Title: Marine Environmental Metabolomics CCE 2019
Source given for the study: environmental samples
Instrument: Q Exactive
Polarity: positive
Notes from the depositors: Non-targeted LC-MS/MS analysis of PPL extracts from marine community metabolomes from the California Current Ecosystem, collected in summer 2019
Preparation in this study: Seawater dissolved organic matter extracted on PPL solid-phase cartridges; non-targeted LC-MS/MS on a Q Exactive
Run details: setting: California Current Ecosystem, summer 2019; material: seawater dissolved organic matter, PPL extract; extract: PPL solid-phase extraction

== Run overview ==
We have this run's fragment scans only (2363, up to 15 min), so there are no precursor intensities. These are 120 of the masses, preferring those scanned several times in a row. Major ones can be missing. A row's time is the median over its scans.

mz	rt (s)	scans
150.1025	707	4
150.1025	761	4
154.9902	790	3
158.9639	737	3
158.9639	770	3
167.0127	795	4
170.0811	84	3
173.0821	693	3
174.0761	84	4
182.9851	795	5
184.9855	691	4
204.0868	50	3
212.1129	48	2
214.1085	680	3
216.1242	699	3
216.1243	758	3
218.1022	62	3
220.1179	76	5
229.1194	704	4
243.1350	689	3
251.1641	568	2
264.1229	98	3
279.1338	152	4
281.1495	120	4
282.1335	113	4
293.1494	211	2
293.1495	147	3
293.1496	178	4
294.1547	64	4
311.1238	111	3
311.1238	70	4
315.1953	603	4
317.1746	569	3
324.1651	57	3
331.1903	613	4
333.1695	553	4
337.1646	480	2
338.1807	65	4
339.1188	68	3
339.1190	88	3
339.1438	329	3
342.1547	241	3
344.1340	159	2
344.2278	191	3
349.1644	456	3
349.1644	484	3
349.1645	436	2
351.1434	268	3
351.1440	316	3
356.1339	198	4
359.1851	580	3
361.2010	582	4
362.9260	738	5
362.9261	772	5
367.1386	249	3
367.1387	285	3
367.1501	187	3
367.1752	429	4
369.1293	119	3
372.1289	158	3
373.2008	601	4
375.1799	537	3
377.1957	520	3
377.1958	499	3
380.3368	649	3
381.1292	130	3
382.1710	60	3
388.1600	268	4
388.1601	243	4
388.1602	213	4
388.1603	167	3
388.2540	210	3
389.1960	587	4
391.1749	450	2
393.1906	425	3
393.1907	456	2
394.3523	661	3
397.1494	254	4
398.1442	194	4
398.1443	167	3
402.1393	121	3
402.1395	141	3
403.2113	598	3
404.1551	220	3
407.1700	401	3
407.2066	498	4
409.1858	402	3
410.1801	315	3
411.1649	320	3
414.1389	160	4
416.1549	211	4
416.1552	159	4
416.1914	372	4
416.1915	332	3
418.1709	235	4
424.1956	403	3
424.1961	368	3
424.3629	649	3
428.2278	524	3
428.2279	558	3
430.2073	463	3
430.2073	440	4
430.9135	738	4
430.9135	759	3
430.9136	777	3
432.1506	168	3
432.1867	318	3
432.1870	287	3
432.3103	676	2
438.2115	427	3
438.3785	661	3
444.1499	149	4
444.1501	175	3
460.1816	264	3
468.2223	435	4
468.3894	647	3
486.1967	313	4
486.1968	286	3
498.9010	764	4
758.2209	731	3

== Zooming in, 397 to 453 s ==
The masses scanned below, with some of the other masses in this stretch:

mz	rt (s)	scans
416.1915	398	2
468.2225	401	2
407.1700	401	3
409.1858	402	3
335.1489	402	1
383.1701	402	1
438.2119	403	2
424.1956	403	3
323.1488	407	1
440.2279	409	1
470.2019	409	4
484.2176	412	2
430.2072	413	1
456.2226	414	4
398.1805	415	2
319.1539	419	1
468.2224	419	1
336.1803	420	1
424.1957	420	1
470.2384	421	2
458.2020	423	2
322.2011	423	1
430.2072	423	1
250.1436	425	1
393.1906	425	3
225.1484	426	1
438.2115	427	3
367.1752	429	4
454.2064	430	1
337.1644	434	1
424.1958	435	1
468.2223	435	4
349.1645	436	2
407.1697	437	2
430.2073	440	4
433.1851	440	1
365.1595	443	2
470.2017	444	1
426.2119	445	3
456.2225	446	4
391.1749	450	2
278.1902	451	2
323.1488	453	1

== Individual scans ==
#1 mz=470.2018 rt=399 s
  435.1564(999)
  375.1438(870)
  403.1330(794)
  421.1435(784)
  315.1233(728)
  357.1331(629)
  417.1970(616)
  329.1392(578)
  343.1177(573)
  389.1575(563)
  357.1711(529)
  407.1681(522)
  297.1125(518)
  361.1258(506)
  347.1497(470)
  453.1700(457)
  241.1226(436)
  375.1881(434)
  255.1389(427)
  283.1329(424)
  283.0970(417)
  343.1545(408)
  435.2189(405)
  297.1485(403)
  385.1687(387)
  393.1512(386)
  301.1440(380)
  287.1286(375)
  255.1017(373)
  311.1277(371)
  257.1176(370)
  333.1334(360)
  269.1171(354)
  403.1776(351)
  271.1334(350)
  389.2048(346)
Ion C22H32NO10+, likely [M+NH4]+ of C22H28O10; structure open. (p = 0.94).
Assigned peaks:
- 241.1226: C16H17O2+
- 255.1017: C16H15O3+
- 255.1389: C17H19O2+
- 257.1176: C16H17O3+
- 271.1334: C17H19O3+
- 287.1286: C17H19O4+
- 297.1485: C19H21O3+
- 301.1440: C18H21O4+
- 311.1277: C19H19O4+
- 329.1392: C19H21O5+
- 333.1334: C18H21O6+
- 343.1177: C19H19O6+
- 343.1545: C20H23O5+
- 347.1497: C19H23O6+
- 357.1331: C20H21O6+
- 357.1711: C21H25O5+
- 375.1438: C20H23O7+

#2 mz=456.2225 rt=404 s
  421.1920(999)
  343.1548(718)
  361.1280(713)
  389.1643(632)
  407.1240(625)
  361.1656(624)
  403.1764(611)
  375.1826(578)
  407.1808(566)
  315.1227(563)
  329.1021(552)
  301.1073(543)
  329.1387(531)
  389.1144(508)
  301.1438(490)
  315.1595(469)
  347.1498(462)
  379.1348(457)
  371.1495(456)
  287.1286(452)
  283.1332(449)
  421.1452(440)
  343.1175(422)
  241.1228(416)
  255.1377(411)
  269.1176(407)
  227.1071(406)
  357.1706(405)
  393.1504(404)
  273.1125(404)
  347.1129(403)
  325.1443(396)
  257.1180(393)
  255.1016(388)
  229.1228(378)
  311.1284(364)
Ion C22H34NO9+, likely [M+NH4]+ of C22H30O9; structure open.

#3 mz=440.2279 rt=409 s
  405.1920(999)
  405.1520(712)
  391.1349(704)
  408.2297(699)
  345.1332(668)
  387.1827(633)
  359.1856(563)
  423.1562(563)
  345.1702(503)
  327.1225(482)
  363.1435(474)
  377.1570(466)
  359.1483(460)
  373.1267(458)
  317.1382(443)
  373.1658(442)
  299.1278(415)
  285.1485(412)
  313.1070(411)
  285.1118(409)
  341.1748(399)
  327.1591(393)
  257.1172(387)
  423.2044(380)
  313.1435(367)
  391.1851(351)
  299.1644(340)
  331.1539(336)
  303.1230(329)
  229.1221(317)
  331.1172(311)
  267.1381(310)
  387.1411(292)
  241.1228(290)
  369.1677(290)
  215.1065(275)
Ion C22H34NO8+, likely [M+NH4]+ of C22H30O8; structure open.

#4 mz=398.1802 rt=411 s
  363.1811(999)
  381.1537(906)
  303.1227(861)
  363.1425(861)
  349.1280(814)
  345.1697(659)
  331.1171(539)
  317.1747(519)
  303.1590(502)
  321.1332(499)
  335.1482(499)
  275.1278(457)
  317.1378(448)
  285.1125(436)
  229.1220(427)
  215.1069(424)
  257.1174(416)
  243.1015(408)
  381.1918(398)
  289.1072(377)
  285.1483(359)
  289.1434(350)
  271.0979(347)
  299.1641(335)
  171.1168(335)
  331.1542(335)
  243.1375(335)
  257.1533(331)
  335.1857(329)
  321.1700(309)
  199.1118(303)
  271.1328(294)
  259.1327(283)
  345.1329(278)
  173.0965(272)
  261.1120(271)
Ion C19H28NO8+, likely [M+NH4]+ of C19H24O8; structure open. (p = 0.99).
Assigned peaks:
- 171.1168: C13H15+
- 199.1118: C14H15O+
- 215.1069: C14H15O2+
- 229.1220: C15H17O2+
- 257.1174: C16H17O3+
- 257.1533: C17H21O2+
- 259.1327: C16H19O3+
- 261.1120: C15H17O4+
- 271.0979: C16H15O4+
- 271.1328: C17H19O3+
- 275.1278: C16H19O4+
- 285.1125: C17H17O4+
- 285.1483: C18H21O3+
- 289.1072: C16H17O5+
- 289.1434: C17H21O4+
- 303.1227: C17H19O5+
- 303.1590: C18H23O4+ loss of CH5NO4
- 321.1332: C17H21O6+ loss of C2H7NO2
- 321.1700: C18H25O5+ loss of CH3NO3
- 331.1171: C18H19O6+
- 345.1329: C19H21O6+ loss of 2 H2O + NH3
- 349.1280: C18H21O7+

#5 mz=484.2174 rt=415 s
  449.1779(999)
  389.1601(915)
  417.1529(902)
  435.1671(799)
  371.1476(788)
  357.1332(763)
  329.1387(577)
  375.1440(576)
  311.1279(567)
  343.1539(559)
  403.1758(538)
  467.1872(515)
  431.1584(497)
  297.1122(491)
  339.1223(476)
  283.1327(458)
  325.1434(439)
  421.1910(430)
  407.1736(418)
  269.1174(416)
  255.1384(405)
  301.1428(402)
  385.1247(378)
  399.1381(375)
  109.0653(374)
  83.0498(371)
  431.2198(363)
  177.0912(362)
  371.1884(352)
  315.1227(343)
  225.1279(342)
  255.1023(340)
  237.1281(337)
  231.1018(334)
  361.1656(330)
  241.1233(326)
Ion C23H34NO10+, likely [M+NH4]+ of C23H30O10; structure open. (p = 0.92).
Assigned peaks:
- 83.0498: C5H7O+
- 109.0653: C7H9O+
- 177.0912: C11H13O2+
- 225.1279: C16H17O+
- 231.1018: C14H15O3+
- 237.1281: C17H17O+
- 241.1233: C16H17O2+
- 255.1023: C16H15O3+
- 255.1384: C17H19O2+
- 325.1434: C20H21O4+
- 339.1223: C20H19O5+
- 343.1539: C20H23O5+
- 357.1332: C20H21O6+
- 361.1656: C20H25O6+
- 371.1884: C22H27O5+
- 375.1440: C20H23O7+
- 389.1601: C21H25O7+
- 403.1758: C22H27O7+
- 435.1671: C22H27O9+

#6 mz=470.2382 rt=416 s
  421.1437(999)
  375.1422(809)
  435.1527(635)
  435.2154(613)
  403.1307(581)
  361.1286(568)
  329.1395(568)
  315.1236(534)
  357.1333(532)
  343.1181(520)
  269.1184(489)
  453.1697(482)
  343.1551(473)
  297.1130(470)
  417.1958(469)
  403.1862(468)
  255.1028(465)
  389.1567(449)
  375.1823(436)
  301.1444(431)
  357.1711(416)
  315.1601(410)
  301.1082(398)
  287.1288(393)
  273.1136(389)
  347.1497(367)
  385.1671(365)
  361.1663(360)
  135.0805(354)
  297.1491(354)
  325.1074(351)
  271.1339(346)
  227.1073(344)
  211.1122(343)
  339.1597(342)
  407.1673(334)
The ion is C23H36NO9+. Much of the strong signal is not assigned to this ion.

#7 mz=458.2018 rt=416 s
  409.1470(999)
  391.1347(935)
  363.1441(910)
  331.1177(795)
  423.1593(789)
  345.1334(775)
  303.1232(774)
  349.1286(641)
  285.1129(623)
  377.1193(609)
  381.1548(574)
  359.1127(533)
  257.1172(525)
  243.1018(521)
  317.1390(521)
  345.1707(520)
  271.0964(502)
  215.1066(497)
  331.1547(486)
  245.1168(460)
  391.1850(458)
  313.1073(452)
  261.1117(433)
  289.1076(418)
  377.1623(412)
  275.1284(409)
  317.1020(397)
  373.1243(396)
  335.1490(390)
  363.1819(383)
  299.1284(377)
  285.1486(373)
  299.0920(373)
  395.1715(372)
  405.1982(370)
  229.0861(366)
The ion is C21H32NO10+. (p = 1.00).
Assigned peaks:
- 215.1066: C14H15O2+
- 229.0861: C14H13O3+
- 243.1018: C15H15O3+
- 245.1168: C15H17O3+
- 275.1284: C16H19O4+
- 285.1486: C18H21O3+
- 299.1284: C18H19O4+
- 313.1073: C18H17O5+
- 317.1390: C18H21O5+
- 331.1177: C18H19O6+
- 331.1547: C19H23O5+
- 335.1490: C18H23O6+
- 345.1334: C19H21O6+
- 345.1707: C20H25O5+
- 349.1286: C18H21O7+
- 359.1127: C19H19O7+
- 363.1441: C19H23O7+
- 363.1819: C20H27O6+ loss of CH5NO4
- 377.1623: C20H25O7+
- 381.1548: C19H25O8+ loss of C2H7NO2
- 391.1850: C17H29NO9+•
- 395.1715: C20H27O8+ loss of CH5NO2

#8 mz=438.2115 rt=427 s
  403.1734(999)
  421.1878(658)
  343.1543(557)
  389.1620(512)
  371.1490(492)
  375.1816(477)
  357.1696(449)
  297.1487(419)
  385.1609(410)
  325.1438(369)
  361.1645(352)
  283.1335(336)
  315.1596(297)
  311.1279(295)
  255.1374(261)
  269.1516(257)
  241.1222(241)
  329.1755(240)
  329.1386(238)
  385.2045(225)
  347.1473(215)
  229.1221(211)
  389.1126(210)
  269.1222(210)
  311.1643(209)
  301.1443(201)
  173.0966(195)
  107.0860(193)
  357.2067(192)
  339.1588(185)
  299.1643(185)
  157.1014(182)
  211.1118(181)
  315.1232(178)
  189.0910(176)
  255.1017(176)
Ion C22H32NO8+, likely [M+NH4]+ of C22H28O8; structure open. (p = 0.97). Likely class: Prenol lipids.
Assigned peaks:
- 107.0860: C8H11+
- 189.0910: C12H13O2+
- 211.1118: C15H15O+
- 229.1221: C15H17O2+
- 241.1222: C16H17O2+
- 297.1487: C19H21O3+
- 299.1643: C19H23O3+
- 301.1443: C18H21O4+
- 311.1279: C19H19O4+
- 311.1643: C20H23O3+
- 315.1596: C19H23O4+
- 325.1438: C20H21O4+
- 329.1386: C19H21O5+
- 329.1755: C20H25O4+
- 339.1588: C21H23O4+
- 343.1543: C20H23O5+
- 357.1696: C21H25O5+
- 361.1645: C20H25O6+ loss of C2H7NO2
- 371.1490: C21H23O6+
- 375.1816: C21H27O6+ loss of CH5NO2
- 389.1620: C21H25O7+
- 421.1878: C22H29O8+ loss of NH3

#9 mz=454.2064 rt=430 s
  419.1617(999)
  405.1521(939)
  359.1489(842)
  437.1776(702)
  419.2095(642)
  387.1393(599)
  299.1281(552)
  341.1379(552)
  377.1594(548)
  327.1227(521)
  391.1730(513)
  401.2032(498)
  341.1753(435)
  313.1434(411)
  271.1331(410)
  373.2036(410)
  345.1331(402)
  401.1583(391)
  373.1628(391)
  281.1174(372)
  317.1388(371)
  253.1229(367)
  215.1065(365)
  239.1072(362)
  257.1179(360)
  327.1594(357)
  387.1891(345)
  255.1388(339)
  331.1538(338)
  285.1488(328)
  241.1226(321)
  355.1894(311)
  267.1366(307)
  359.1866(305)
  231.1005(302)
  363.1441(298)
The ion is C22H32NO9+. This scan alone may not settle the call. (p = 0.98).
Assigned peaks:
- 215.1065: C14H15O2+
- 239.1072: C16H15O2+
- 241.1226: C16H17O2+
- 255.1388: C17H19O2+
- 257.1179: C16H17O3+
- 271.1331: C17H19O3+
- 285.1488: C18H21O3+
- 313.1434: C19H21O4+
- 317.1388: C18H21O5+
- 327.1227: C19H19O5+
- 327.1594: C20H23O4+
- 331.1538: C19H23O5+
- 341.1379: C20H21O5+
- 341.1753: C21H25O4+
- 345.1331: C19H21O6+
- 359.1489: C20H23O6+
- 359.1866: C21H27O5+ loss of CH5NO4
- 363.1441: C19H23O7+ loss of C3H9NO2
- 377.1594: C20H25O7+ loss of C2H7NO2
- 387.1891: C18H29NO8+•

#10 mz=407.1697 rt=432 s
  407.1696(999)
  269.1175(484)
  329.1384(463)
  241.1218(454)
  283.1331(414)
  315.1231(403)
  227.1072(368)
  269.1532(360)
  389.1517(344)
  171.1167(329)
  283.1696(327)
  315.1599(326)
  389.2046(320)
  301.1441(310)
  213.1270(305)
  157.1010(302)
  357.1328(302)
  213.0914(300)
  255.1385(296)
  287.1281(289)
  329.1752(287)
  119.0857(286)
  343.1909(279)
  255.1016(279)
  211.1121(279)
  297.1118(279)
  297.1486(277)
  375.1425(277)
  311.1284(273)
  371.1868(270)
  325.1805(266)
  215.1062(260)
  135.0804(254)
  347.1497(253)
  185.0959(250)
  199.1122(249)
Ion C21H27O8+, likely [M+H]+ of C21H26O8; structure open. (p = 0.87).
Assigned peaks:
- 119.0857: C9H11+
- 135.0804: C9H11O+
- 171.1167: C13H15+
- 185.0959: C13H13O+
- 199.1122: C14H15O+
- 211.1121: C15H15O+
- 213.0914: C14H13O2+
- 227.1072: C15H15O2+
- 255.1016: C16H15O3+
- 255.1385: C17H19O2+
- 269.1175: C17H17O3+
- 269.1532: C18H21O2+
- 283.1331: C18H19O3+
- 283.1696: C19H23O2+
- 287.1281: C17H19O4+
- 297.1118: C18H17O4+
- 297.1486: C19H21O3+
- 301.1441: C18H21O4+
- 311.1284: C19H19O4+
- 315.1231: C18H19O5+ loss of C3H8O3
- 315.1599: C19H23O4+ loss of C2H4O4
- 329.1384: C19H21O5+ loss of C2H6O3
- 329.1752: C20H25O4+ loss of CH2O4
- 347.1497: C19H23O6+ loss of C2H4O2
- 357.1328: C20H21O6+
- 407.1696: C21H27O8+ (precursor)

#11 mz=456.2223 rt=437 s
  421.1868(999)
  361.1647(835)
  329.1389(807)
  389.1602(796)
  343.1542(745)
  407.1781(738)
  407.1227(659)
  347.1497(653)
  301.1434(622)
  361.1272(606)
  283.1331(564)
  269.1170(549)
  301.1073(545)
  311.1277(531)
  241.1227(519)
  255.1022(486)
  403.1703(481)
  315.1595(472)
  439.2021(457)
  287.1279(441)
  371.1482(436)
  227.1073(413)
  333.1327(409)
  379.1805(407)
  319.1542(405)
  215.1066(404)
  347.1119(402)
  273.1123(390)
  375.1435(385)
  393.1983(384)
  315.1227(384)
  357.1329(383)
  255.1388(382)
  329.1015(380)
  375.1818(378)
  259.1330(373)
Ion C22H34NO9+, likely [M+NH4]+ of C22H30O9; structure open.

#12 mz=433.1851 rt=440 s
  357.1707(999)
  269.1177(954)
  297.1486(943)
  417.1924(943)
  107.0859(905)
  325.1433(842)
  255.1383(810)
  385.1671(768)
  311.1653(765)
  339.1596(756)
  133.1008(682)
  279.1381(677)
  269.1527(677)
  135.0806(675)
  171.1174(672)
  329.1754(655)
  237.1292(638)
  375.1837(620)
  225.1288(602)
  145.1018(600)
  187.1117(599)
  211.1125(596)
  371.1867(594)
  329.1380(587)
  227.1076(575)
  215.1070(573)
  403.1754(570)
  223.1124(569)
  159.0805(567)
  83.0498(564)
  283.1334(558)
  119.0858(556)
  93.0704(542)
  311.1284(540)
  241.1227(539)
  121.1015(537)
Ion formula probably C23H29O8+. (p = 0.83).
Assigned peaks:
- 83.0498: C5H7O+
- 93.0704: C7H9+
- 107.0859: C8H11+
- 119.0858: C9H11+
- 121.1015: C9H13+
- 133.1008: C10H13+
- 135.0806: C9H11O+
- 145.1018: C11H13+
- 159.0805: C11H11O+
- 171.1174: C13H15+
- 187.1117: C13H15O+
- 211.1125: C15H15O+
- 215.1070: C14H15O2+
- 223.1124: C16H15O+
- 225.1288: C16H17O+
- 227.1076: C15H15O2+
- 237.1292: C17H17O+
- 241.1227: C16H17O2+
- 255.1383: C17H19O2+
- 269.1177: C17H17O3+
- 279.1381: C19H19O2+
- 283.1334: C18H19O3+
- 297.1486: C19H21O3+
- 311.1284: C19H19O4+
- 311.1653: C20H23O3+
- 325.1433: C20H21O4+
- 329.1380: C19H21O5+
- 329.1754: C20H25O4+
- 339.1596: C21H23O4+ loss of C2H6O4
- 357.1707: C21H25O5+ loss of C2H4O3
- 371.1867: C22H27O5+ loss of CH2O3
- 385.1671: C22H25O6+ loss of CH4O2
- 403.1754: C22H27O7+ loss of CH2O

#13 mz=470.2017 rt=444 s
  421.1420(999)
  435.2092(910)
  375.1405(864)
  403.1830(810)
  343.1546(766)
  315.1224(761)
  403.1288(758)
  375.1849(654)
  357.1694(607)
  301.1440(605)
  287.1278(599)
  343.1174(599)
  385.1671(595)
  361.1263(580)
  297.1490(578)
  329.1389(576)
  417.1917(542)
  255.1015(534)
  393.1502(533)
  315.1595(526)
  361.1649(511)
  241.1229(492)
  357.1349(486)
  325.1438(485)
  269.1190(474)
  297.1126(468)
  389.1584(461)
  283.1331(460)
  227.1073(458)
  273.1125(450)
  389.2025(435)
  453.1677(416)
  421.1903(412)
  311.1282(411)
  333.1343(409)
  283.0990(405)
Ion C22H32NO10+, likely [M+NH4]+ of C22H28O10; structure open.

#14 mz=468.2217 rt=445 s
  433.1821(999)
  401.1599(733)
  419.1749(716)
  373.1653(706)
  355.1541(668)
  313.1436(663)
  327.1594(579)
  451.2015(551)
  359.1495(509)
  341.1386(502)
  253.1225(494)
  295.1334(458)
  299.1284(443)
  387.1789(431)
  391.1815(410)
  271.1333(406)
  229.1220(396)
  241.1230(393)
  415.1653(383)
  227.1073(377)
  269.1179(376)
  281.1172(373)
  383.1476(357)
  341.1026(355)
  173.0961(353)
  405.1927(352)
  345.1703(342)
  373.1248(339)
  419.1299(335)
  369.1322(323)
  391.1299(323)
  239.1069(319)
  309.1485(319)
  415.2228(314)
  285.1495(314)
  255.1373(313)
The ion is C23H34NO9+.

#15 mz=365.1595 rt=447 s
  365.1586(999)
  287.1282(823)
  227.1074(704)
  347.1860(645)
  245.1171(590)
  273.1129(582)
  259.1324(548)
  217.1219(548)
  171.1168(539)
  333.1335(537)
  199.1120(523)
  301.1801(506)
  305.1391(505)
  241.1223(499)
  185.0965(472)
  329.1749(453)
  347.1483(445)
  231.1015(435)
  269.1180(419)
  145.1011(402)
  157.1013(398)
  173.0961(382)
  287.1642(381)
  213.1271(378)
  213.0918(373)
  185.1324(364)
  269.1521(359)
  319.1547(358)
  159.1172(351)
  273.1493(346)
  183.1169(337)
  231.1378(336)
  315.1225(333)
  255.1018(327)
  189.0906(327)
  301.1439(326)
Ion C19H25O7+, likely [M+H]+ of C19H24O7; structure open. (p = 0.74).
Assigned peaks:
- 145.1011: C11H13+
- 159.1172: C12H15+
- 171.1168: C13H15+
- 183.1169: C14H15+
- 185.0965: C13H13O+
- 185.1324: C14H17+
- 199.1120: C14H15O+
- 213.0918: C14H13O2+
- 213.1271: C15H17O+
- 227.1074: C15H15O2+
- 231.1015: C14H15O3+
- 231.1378: C15H19O2+
- 241.1223: C16H17O2+
- 245.1171: C15H17O3+
- 255.1018: C16H15O3+
- 259.1324: C16H19O3+
- 269.1180: C17H17O3+
- 273.1129: C16H17O4+ loss of C3H8O3
- 273.1493: C17H21O3+ loss of C2H4O4
- 287.1282: C17H19O4+ loss of C2H6O3
- 287.1642: C18H23O3+ loss of CH2O4
- 301.1439: C18H21O4+ loss of CH2O2 + H2O
- 305.1391: C17H21O5+ loss of C2H4O2
- 315.1225: C18H19O5+
- 319.1547: C18H23O5+ loss of CH2O2
- 333.1335: C18H21O6+ loss of CH4O
- 365.1586: C19H25O7+ (precursor)

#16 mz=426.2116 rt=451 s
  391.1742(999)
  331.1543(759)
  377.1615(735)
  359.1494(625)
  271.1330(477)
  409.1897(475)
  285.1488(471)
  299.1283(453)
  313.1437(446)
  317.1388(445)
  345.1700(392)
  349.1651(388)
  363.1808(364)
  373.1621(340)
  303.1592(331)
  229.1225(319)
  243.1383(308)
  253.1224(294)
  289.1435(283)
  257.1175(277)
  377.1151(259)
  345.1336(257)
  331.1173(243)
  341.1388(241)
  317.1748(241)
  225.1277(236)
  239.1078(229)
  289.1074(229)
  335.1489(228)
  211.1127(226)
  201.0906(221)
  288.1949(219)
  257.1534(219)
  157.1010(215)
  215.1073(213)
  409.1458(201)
Ion C21H32NO8+, likely [M+NH4]+ of C21H28O8; structure open. (p = 0.97).
Assigned peaks:
- 211.1127: C15H15O+
- 215.1073: C14H15O2+
- 225.1277: C16H17O+
- 229.1225: C15H17O2+
- 243.1383: C16H19O2+
- 257.1534: C17H21O2+
- 285.1488: C18H21O3+
- 289.1435: C17H21O4+
- 299.1283: C18H19O4+
- 303.1592: C18H23O4+
- 313.1437: C19H21O4+
- 317.1388: C18H21O5+
- 317.1748: C19H25O4+
- 331.1173: C18H19O6+
- 331.1543: C19H23O5+
- 335.1489: C18H23O6+ loss of C3H9NO2
- 341.1388: C20H21O5+
- 345.1336: C19H21O6+
- 345.1700: C20H25O5+
- 349.1651: C19H25O6+ loss of C2H7NO2
- 359.1494: C20H23O6+
- 363.1808: C20H27O6+ loss of CH5NO2
- 377.1615: C20H25O7+

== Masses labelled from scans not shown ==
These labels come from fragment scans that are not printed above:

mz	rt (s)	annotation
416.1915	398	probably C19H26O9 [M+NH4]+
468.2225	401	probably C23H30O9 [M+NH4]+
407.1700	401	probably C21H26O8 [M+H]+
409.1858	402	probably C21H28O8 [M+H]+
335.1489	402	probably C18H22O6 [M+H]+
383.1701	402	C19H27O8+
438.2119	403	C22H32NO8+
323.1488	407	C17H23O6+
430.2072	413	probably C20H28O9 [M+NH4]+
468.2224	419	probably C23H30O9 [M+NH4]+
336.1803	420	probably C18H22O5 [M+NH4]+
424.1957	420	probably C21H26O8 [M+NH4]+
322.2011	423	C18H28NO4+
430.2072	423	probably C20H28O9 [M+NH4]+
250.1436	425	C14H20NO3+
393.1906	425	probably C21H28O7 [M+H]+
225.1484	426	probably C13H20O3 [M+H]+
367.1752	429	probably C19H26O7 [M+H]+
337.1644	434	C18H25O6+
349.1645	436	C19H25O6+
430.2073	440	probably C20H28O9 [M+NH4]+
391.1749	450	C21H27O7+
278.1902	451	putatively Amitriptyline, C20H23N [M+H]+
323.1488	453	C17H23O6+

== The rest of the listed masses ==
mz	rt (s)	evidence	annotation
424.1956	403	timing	probably [M+NH4]+ of the molecule that gives 407.1700 (C21H26O8)
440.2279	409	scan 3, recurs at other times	probably C22H30O8 [M+NH4]+ (perhaps background, or a peak's tail)
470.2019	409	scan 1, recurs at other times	probably C22H28O10 [M+NH4]+ (perhaps background, or a peak's tail)
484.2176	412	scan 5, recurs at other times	probably C23H30O10 [M+NH4]+ (perhaps background, or a peak's tail)
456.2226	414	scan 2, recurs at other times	probably C22H30O9 [M+NH4]+ (perhaps background, or a peak's tail)
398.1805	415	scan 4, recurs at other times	probably C19H24O8 [M+NH4]+ (perhaps background, or a peak's tail)
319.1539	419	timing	probably [M+H]+ of the molecule that gives 336.1803 (C18H22O5)
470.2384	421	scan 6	probably C23H36NO9+ (the spectrum may be mixed)
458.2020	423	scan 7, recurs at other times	C21H32NO10+ (perhaps background, or a peak's tail)
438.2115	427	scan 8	probably C22H28O8 [M+NH4]+
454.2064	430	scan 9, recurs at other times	probably C22H32NO9+ (perhaps background, or a peak's tail)
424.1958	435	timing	probably [M+NH4]+ of the molecule that gives 407.1697 (C21H26O8)
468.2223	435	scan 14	probably C23H34NO9+
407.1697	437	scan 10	probably C21H26O8 [M+H]+
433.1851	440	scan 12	tentatively C23H29O8+
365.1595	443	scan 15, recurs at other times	probably C19H24O7 [M+H]+ (perhaps background, or a peak's tail)
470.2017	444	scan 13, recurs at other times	probably C22H28O10 [M+NH4]+ (perhaps background, or a peak's tail)
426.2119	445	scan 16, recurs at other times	probably C21H28O8 [M+NH4]+ (perhaps background, or a peak's tail)
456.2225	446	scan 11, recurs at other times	probably C22H30O9 [M+NH4]+ (perhaps background, or a peak's tail)

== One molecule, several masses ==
- At 401 s, 2 masses probably come from one molecule, C21H26O8: 407.1700 [M+H]+ and 424.1956 [M+NH4]+.
- At 420 s, 2 masses probably come from one molecule, C18H22O5: 336.1803 [M+NH4]+ and 319.1539 [M+H]+.
- At 437 s, 2 masses probably come from one molecule, C21H26O8: 407.1697 [M+H]+ and 424.1958 [M+NH4]+.